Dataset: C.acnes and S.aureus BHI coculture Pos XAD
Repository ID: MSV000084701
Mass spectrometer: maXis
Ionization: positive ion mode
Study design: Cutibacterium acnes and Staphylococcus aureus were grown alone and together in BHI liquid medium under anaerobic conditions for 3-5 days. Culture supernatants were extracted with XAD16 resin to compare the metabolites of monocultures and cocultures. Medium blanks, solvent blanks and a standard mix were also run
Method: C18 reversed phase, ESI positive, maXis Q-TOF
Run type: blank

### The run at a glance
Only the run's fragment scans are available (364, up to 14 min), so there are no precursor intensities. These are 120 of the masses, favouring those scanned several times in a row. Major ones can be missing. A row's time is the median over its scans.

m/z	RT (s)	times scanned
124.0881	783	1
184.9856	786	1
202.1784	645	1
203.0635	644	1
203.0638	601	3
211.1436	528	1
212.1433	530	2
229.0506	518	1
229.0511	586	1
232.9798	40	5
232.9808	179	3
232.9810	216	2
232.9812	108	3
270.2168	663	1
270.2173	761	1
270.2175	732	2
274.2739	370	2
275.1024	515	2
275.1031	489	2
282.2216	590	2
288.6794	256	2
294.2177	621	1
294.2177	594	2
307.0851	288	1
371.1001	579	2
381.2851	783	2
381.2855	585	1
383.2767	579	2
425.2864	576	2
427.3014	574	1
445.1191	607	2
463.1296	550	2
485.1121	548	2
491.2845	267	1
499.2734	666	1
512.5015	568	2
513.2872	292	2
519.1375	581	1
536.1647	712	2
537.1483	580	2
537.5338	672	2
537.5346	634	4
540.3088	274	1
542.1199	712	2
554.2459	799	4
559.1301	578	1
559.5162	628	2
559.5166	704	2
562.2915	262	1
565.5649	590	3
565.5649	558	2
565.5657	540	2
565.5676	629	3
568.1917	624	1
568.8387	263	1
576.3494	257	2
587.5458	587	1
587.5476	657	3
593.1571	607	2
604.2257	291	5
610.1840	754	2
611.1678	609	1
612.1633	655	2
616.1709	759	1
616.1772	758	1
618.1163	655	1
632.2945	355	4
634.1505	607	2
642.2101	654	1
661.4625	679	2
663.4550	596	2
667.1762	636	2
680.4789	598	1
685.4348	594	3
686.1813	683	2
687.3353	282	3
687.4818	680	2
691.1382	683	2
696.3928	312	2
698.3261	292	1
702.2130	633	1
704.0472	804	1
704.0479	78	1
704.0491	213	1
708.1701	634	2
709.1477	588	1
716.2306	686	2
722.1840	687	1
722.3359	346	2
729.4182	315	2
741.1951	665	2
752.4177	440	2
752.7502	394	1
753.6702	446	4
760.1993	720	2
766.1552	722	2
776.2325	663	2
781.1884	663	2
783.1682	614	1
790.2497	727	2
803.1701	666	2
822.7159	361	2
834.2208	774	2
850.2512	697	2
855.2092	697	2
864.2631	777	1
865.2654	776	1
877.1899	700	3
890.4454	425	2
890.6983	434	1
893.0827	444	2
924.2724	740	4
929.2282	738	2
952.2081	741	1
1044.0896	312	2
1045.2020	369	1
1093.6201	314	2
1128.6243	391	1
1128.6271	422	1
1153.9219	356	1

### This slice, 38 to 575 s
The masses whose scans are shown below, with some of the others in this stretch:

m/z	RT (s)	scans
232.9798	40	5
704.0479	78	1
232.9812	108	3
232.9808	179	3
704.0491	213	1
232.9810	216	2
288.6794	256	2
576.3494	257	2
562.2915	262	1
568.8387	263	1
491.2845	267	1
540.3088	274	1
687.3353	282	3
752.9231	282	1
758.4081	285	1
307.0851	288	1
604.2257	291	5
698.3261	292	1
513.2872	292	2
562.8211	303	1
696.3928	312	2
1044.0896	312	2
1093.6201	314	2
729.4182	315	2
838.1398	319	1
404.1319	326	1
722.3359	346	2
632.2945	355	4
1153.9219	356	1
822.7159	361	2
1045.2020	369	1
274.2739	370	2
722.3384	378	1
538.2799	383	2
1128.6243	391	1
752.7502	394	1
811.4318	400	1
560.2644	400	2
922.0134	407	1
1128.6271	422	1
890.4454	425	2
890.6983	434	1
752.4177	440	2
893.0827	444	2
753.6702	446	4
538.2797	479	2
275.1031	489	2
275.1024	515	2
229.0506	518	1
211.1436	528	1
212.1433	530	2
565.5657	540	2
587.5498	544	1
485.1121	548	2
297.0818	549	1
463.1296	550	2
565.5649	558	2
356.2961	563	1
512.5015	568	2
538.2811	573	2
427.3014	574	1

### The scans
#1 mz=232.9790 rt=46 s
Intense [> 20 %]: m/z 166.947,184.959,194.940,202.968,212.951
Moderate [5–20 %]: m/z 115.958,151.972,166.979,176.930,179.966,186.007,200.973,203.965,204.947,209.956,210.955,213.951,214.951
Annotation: Reads as inorganic or metal-containing ion. (p = 0.80)

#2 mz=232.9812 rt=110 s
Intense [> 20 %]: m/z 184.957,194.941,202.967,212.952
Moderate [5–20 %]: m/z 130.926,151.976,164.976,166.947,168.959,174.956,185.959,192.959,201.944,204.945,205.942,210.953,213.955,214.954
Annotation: Reads as inorganic or metal-containing ion. (p = 0.80)

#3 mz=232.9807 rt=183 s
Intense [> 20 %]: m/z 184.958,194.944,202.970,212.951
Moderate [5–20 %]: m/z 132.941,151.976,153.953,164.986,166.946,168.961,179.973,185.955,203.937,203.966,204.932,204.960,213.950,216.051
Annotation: Reads as inorganic or metal-containing ion. (p = 0.80)

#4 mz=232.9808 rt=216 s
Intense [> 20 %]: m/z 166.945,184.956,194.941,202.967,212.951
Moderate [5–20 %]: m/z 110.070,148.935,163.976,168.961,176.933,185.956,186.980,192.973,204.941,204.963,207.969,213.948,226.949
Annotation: Reads as inorganic or metal-containing ion. (p = 0.80)

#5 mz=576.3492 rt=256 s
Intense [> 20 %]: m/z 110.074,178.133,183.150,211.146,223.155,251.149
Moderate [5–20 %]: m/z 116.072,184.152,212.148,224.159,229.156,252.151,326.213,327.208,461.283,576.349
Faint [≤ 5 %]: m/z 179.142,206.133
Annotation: Likely formula C28H45N7O6 ([M+H]+, ion C28H46N7O6+). (p = 0.99). Likely class: Polypeptides.
Possible structures for C28H45N7O6 [M+H]+ (probability):
CC(C)CC(NC(=O)C1CCCN1C(=O)C(CC(C)C)NC(=O)C(N)Cc1cnc[nH]1)C(=O)N1CCCC1C(=O)O (13%)
CCC(C)C(NC(=O)C1CCCN1C(=O)C(NC(=O)C(N)Cc1cnc[nH]1)C(C)CC)C(=O)N1CCCC1C(=O)O (in silico) (4%)
CCC(C)C(NC(=O)C(N)Cc1cnc[nH]1)C(=O)N1CCCC1C(=O)NC(CC(C)C)C(=O)N1CCCC1C(=O)O (in silico) (3%)
not listed (80%)
Peaks:
m/z 178.133 C10H16N3+
m/z 179.142 C12H19O+
m/z 223.155 C11H19N4O+
m/z 229.156 C14H19N3+•
m/z 326.213 C10H28N7O5+
m/z 461.283 C23H37N6O4+
m/z 576.349 precursor

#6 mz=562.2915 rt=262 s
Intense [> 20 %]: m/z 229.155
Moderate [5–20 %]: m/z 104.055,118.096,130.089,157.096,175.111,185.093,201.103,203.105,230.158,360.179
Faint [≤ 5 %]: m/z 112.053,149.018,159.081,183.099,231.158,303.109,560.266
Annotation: Likely formula C24H43N5O8S ([M+H]+, ion C24H44N5O8S+). (p = 0.87).
Peaks:
m/z 118.096 C4H12N3O+
m/z 149.018 C3H5N2O5+
m/z 157.096 C7H13N2O2+
m/z 175.111 C12H15O+
m/z 185.093 C11H11N3+•
m/z 229.155 C11H21N2O3+
m/z 360.179 C12H30N3O7S+

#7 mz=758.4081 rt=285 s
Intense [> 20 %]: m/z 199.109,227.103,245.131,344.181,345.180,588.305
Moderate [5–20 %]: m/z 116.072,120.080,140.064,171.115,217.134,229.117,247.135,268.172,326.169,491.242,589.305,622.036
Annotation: Likely formula C37H55N7O10 ([M+H]+, ion C37H56N7O10+). (p = 0.83). Likely class: Carboxylic acids and derivatives.
Possible structures for C37H55N7O10 [M+H]+ (probability):
CC(NC(=O)C(N)C(C)C)C(=O)N1CCCC1C(=O)NC(Cc1ccccc1)C(=O)N1CCCC1C(=O)NC(CCC(=O)O)C(=O)NC(C(=O)O)C(C)C (in silico) (22%)
not listed (78%)
Peaks:
m/z 120.080 C8H10N+
m/z 199.109 C12H13N3+•
m/z 217.134 C13H17N2O+
m/z 227.103 C11H11N6+
m/z 229.117 C10H17N2O4+
m/z 245.131 C19H17+
m/z 268.172 C7H22N7O4+

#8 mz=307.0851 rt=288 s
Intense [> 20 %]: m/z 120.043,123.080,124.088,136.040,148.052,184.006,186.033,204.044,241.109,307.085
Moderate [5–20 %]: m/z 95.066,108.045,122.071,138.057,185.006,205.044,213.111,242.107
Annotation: Ion formula C13H15N4O3S+; adduct and structure open. (p = 1.00). Likely class: Benzene and substituted derivatives.
Peaks:
m/z 120.043 C7H6NO+
m/z 122.071 C6H8N3+
m/z 123.080 C8H11O+
m/z 148.052 C9H8O2+•
m/z 184.006 C7H6NO3S+
m/z 186.033 C6H8N3O2S+
m/z 241.109 C13H13N4O+ (loss of H2O2S)
m/z 307.085 precursor

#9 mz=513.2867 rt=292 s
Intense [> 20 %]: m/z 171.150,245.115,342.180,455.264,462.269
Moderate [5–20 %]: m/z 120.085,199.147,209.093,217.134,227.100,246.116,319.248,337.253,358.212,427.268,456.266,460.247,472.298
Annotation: Mass differences fit C6H8O6 to 337.253. By mass alone: 171.150 C9H19N2O+.

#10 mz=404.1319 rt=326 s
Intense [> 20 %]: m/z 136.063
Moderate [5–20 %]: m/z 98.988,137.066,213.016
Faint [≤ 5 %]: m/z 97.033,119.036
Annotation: [M+H]+ of C14H22N5O7P; a weak lead is B-Factor, CCCCOP(=O)(O)OC1C(CO)OC(n2cnc3c(N)ncnc32)C1O or something close to it. (p = 0.51). Likely class: Purine nucleotides.
Possible structures for C14H22N5O7P [M+H]+ (probability):
B-Factor, CCCCOP(=O)(O)OC1C(CO)OC(n2cnc3c(N)ncnc32)C1O (25%)
not listed (75%)

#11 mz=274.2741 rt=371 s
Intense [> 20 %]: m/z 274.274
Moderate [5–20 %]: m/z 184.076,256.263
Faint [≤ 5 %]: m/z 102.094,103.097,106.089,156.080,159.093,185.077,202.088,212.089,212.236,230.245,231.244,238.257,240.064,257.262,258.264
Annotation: Mass differences fit H2O to 256.263.

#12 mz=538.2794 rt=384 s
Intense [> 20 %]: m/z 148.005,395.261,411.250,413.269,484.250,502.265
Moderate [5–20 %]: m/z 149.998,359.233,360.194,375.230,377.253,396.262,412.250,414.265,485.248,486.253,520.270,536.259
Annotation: Tentative: Taurocholic acid (C26H45NO7S, [M+Na]+), CC(CCC(=O)NCCS(=O)(=O)O)C1CCC2C3C(O)CC4CC(O)CCC4(C)C3CC(O)C12C, or a close isomer. (Steroids and steroid derivatives).
Peaks:
m/z 148.005 C4H6NO3S+
m/z 395.261 C23H39O3S+
m/z 520.270 C26H43NNaO6S+ (loss of H2O)

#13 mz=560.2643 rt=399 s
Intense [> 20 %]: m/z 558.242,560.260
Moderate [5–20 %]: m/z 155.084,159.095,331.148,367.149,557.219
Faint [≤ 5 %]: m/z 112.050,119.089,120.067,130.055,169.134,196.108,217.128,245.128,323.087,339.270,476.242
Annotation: By mass alone: 169.134 C9H17N2O+, 155.084 C12H11+.

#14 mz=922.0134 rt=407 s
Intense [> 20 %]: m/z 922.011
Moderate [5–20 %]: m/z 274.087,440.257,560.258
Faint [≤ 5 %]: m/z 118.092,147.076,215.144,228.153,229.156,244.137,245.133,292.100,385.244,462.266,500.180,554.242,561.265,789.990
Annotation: By mass alone: 147.076 C5H11N2O3+.

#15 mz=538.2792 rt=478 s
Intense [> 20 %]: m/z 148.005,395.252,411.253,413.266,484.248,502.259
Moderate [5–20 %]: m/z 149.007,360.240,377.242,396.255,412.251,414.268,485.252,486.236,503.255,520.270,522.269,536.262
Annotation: Level 3: C26H45NO7S | [M+Na]+ | Taurocholic acid or isomer | CC(CCC(=O)NCCS(=O)(=O)O)C1CCC2C3C(O)CC4CC(O)CCC4(C)C3CC(O)C12C. Class: Steroids and steroid derivatives.
Peaks:
m/z 148.005 C4H6NO3S+
m/z 414.268 C22H40NO4S+
m/z 520.270 C26H43NNaO6S+ (loss of H2O)

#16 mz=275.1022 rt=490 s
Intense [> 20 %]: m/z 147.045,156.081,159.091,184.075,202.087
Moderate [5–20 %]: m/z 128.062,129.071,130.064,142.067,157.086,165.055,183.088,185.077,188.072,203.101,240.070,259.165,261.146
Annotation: By mass alone: 159.091 C10H11N2+, 156.081 C11H10N+.

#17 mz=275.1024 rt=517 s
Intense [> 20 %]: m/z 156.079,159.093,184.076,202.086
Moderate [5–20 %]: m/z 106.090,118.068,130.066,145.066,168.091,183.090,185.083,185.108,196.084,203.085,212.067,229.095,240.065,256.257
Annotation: Formula candidates: C14H15N2O4+, score 0.91. The first would be C14H14N2O4 as [M+H]+. Assuming C14H15N2O4+: fragments: 240.065 C14H10NO3+, 229.095 C13H13N2O2+, 202.086 C12H12NO2+, 185.108 C12H13N2+, 184.076 C12H10NO+, 183.090 C12H11N2+, 156.079 C11H10N+.

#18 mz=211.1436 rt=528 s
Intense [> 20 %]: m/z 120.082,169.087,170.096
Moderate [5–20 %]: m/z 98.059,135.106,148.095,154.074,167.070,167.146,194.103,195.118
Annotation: Ion formula C11H19N2O2+; adduct and structure open.

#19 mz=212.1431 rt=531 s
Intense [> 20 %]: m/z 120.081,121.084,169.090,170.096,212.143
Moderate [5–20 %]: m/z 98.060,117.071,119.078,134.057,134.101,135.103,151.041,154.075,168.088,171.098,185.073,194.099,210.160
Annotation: [M+H]+ of C15H17N; best candidate, uncertain: N-phenyl-4-propan-2-ylaniline, CC(C)c1ccc(Nc2ccccc2)cc1. (p = 0.51). Likely class: Benzene and substituted derivatives. A better scan would help confirm this.
Possible structures for C15H17N [M+H]+ (probability):
N-phenyl-4-propan-2-ylaniline, CC(C)c1ccc(Nc2ccccc2)cc1 (51%)
not listed (49%)
Peaks:
m/z 120.081 C8H10N+ (loss of C7H8)
m/z 170.096 C12H12N+ (loss of C3H6)
m/z 212.143 precursor

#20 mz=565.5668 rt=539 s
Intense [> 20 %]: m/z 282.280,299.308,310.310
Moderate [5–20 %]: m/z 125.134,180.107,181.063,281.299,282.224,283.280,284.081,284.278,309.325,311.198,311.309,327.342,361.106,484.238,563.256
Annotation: Likely N-[2-(hexadecanoylamino)ethyl]octadecanamide, CCCCCCCCCCCCCCCCCC(=O)NCCNC(=O)CCCCCCCCCCCCCCC or a close isomer (C36H72N2O2, [M+H]+). (p = 0.74). Likely class: Fatty Acyls. A better scan would help confirm this.
Peaks:
m/z 282.280 C18H36NO+
m/z 309.325 C20H41N2+
m/z 310.310 C20H40NO+

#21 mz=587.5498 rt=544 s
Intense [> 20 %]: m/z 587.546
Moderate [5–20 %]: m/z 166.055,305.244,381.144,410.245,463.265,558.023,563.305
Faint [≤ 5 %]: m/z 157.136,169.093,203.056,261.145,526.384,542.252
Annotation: Appears at about the same time as scan 20, and together they fit one molecule, C36H72N2O2, as [M+H]+ there and [M+Na]+ here. That would make the ion C36H72N2NaO2+.

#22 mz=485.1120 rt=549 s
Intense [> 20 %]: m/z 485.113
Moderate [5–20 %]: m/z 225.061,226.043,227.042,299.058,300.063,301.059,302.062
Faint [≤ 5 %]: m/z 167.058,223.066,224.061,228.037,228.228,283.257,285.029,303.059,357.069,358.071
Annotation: Ion formula probably C23H21F3N2NaO3S+. This ion alone may not settle the call. (p = 0.89)

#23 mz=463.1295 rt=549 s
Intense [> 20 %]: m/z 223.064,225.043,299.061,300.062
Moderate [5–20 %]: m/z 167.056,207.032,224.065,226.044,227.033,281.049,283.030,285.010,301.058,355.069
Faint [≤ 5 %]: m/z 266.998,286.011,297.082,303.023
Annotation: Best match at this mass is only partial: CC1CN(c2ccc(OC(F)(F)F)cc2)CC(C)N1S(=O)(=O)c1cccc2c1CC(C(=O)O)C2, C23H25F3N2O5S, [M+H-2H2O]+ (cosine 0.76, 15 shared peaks).

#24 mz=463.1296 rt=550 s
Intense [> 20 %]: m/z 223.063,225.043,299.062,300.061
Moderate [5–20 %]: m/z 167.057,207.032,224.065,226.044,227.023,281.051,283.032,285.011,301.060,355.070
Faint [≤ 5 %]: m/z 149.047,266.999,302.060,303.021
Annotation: Reads as siloxane background ion. (p = 0.92)

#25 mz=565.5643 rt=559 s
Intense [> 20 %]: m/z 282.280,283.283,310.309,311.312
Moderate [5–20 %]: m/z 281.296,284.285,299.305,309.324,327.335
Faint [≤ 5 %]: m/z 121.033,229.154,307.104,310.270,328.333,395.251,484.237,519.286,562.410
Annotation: Likely N-[2-(hexadecanoylamino)ethyl]octadecanamide, CCCCCCCCCCCCCCCCCC(=O)NCCNC(=O)CCCCCCCCCCCCCCC or a close isomer (C36H72N2O2, [M+H]+). (p = 0.72).
Peaks:
m/z 281.296 C18H37N2+
m/z 282.280 C18H36NO+
m/z 299.305 C18H39N2O+
m/z 309.324 C20H41N2+
m/z 310.309 C20H40NO+
m/z 327.335 C20H43N2O+

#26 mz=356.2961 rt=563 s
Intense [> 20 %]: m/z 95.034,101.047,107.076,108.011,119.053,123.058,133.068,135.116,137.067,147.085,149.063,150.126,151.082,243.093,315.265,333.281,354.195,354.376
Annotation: By mass alone: 135.116 C10H15+, 95.034 C3H3N4+.

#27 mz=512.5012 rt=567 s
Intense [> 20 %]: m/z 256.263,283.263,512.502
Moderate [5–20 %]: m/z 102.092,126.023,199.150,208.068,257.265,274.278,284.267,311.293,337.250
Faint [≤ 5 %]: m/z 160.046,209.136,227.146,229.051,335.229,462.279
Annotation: Ion formula probably C32H66NO3+. A better scan would help confirm this. (p = 0.88).
Peaks:
m/z 256.263 C16H34NO+
m/z 283.263 C18H35O2+
m/z 311.293 C20H39O2+
m/z 512.502 precursor

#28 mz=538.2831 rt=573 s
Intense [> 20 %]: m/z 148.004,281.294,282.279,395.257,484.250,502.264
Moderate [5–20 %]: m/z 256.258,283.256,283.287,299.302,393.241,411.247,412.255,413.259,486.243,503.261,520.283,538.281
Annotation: Likely Taurocholic acid, CC(CCC(=O)NCCS(=O)(=O)O)C1CCC2C3C(O)CC4CC(O)CCC4(C)C3CC(O)C12C or a close isomer (C26H45NO7S, [M+Na]+). (p = 0.74). Likely class: Steroids and steroid derivatives. A better scan would help confirm this.
Possible structures for C26H45NO7S [M+Na]+ (probability):
CC(CCC(=O)NCCS(=O)(=O)O)C1CCC2C3CC(O)C4CC(O)CCC4(C)C3CC(O)C12C (5%)
Taurocholic acid, CC(CCC(=O)NCCS(=O)(=O)O)C1CCC2C3C(O)CC4CC(O)CCC4(C)C3CC(O)C12C (5%)
not listed (90%)
Peaks:
m/z 148.004 C2H7NNaO3S+
m/z 282.279 C18H36NO+
m/z 393.241 C21H38NaO3S+
m/z 413.259 C22H39NO4S+•
m/z 538.281 precursor

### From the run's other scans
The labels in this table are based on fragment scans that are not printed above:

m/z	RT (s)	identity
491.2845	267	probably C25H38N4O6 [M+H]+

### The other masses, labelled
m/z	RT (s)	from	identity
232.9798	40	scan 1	probably an inorganic or metal-containing ion
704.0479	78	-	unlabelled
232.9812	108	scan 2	probably an inorganic or metal-containing ion
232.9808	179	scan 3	probably an inorganic or metal-containing ion
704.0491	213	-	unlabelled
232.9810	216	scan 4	probably an inorganic or metal-containing ion
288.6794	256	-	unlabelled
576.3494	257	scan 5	probably C28H45N7O6 [M+H]+
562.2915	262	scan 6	probably C24H43N5O8S [M+H]+
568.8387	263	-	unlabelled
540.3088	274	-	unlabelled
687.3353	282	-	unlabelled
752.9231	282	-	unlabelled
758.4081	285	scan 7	probably C37H55N7O10 [M+H]+
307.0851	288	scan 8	C13H15N4O3S+
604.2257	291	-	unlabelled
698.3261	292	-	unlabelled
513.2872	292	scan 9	unlabelled
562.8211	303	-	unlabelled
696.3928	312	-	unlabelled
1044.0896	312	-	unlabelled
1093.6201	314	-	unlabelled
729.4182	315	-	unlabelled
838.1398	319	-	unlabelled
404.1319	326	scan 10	tentatively B-Factor or an isomer, C14H22N5O7P [M+H]+
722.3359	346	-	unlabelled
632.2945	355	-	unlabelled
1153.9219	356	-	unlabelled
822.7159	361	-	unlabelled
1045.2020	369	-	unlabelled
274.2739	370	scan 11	unlabelled
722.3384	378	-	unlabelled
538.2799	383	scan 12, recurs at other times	tentatively Taurocholic acid or an isomer, C26H45NO7S [M+Na]+ (perhaps background, or a peak's tail)
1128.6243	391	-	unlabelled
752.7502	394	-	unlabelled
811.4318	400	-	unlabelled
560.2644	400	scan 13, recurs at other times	unlabelled (perhaps background, or a peak's tail)
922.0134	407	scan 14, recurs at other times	unlabelled (perhaps background, or a peak's tail)
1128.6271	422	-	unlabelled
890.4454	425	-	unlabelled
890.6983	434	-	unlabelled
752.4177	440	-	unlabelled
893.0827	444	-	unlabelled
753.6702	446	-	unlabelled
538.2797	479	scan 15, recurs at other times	tentatively Taurocholic acid or an isomer, C26H45NO7S [M+Na]+ (perhaps background, or a peak's tail)
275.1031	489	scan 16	unlabelled
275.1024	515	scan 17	unlabelled
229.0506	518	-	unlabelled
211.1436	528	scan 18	probably C11H19N2O2+
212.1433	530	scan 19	tentatively N-phenyl-4-propan-2-ylaniline, C15H17N [M+H]+, usually a lab contaminant
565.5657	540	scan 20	likely N-[2-(hexadecanoylamino)ethyl]octadecanamide or an isomer, C36H72N2O2 [M+H]+, usually a lab contaminant
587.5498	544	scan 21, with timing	probably [M+Na]+ of the molecule that gives 565.5657 (likely N-[2-(hexadecanoylamino)ethyl]octadecanamide or an isomer), usually a lab contaminant
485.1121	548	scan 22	tentatively C23H21F3N2NaO3S+
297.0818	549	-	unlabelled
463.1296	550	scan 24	probably a siloxane background ion
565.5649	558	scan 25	likely N-[2-(hexadecanoylamino)ethyl]octadecanamide or an isomer, C36H72N2O2 [M+H]+, usually a lab contaminant
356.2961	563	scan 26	unlabelled
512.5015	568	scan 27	tentatively C32H66NO3+
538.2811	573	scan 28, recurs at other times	likely Taurocholic acid or an isomer, C26H45NO7S [M+Na]+ (perhaps background, or a peak's tail)
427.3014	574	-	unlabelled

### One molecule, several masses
- At 540 s, 2 masses probably come from one molecule, likely N-[2-(hexadecanoylamino)ethyl]octadecanamide or an isomer (C36H72N2O2), usually a lab contaminant: 565.5657 [M+H]+ and 587.5498 [M+Na]+.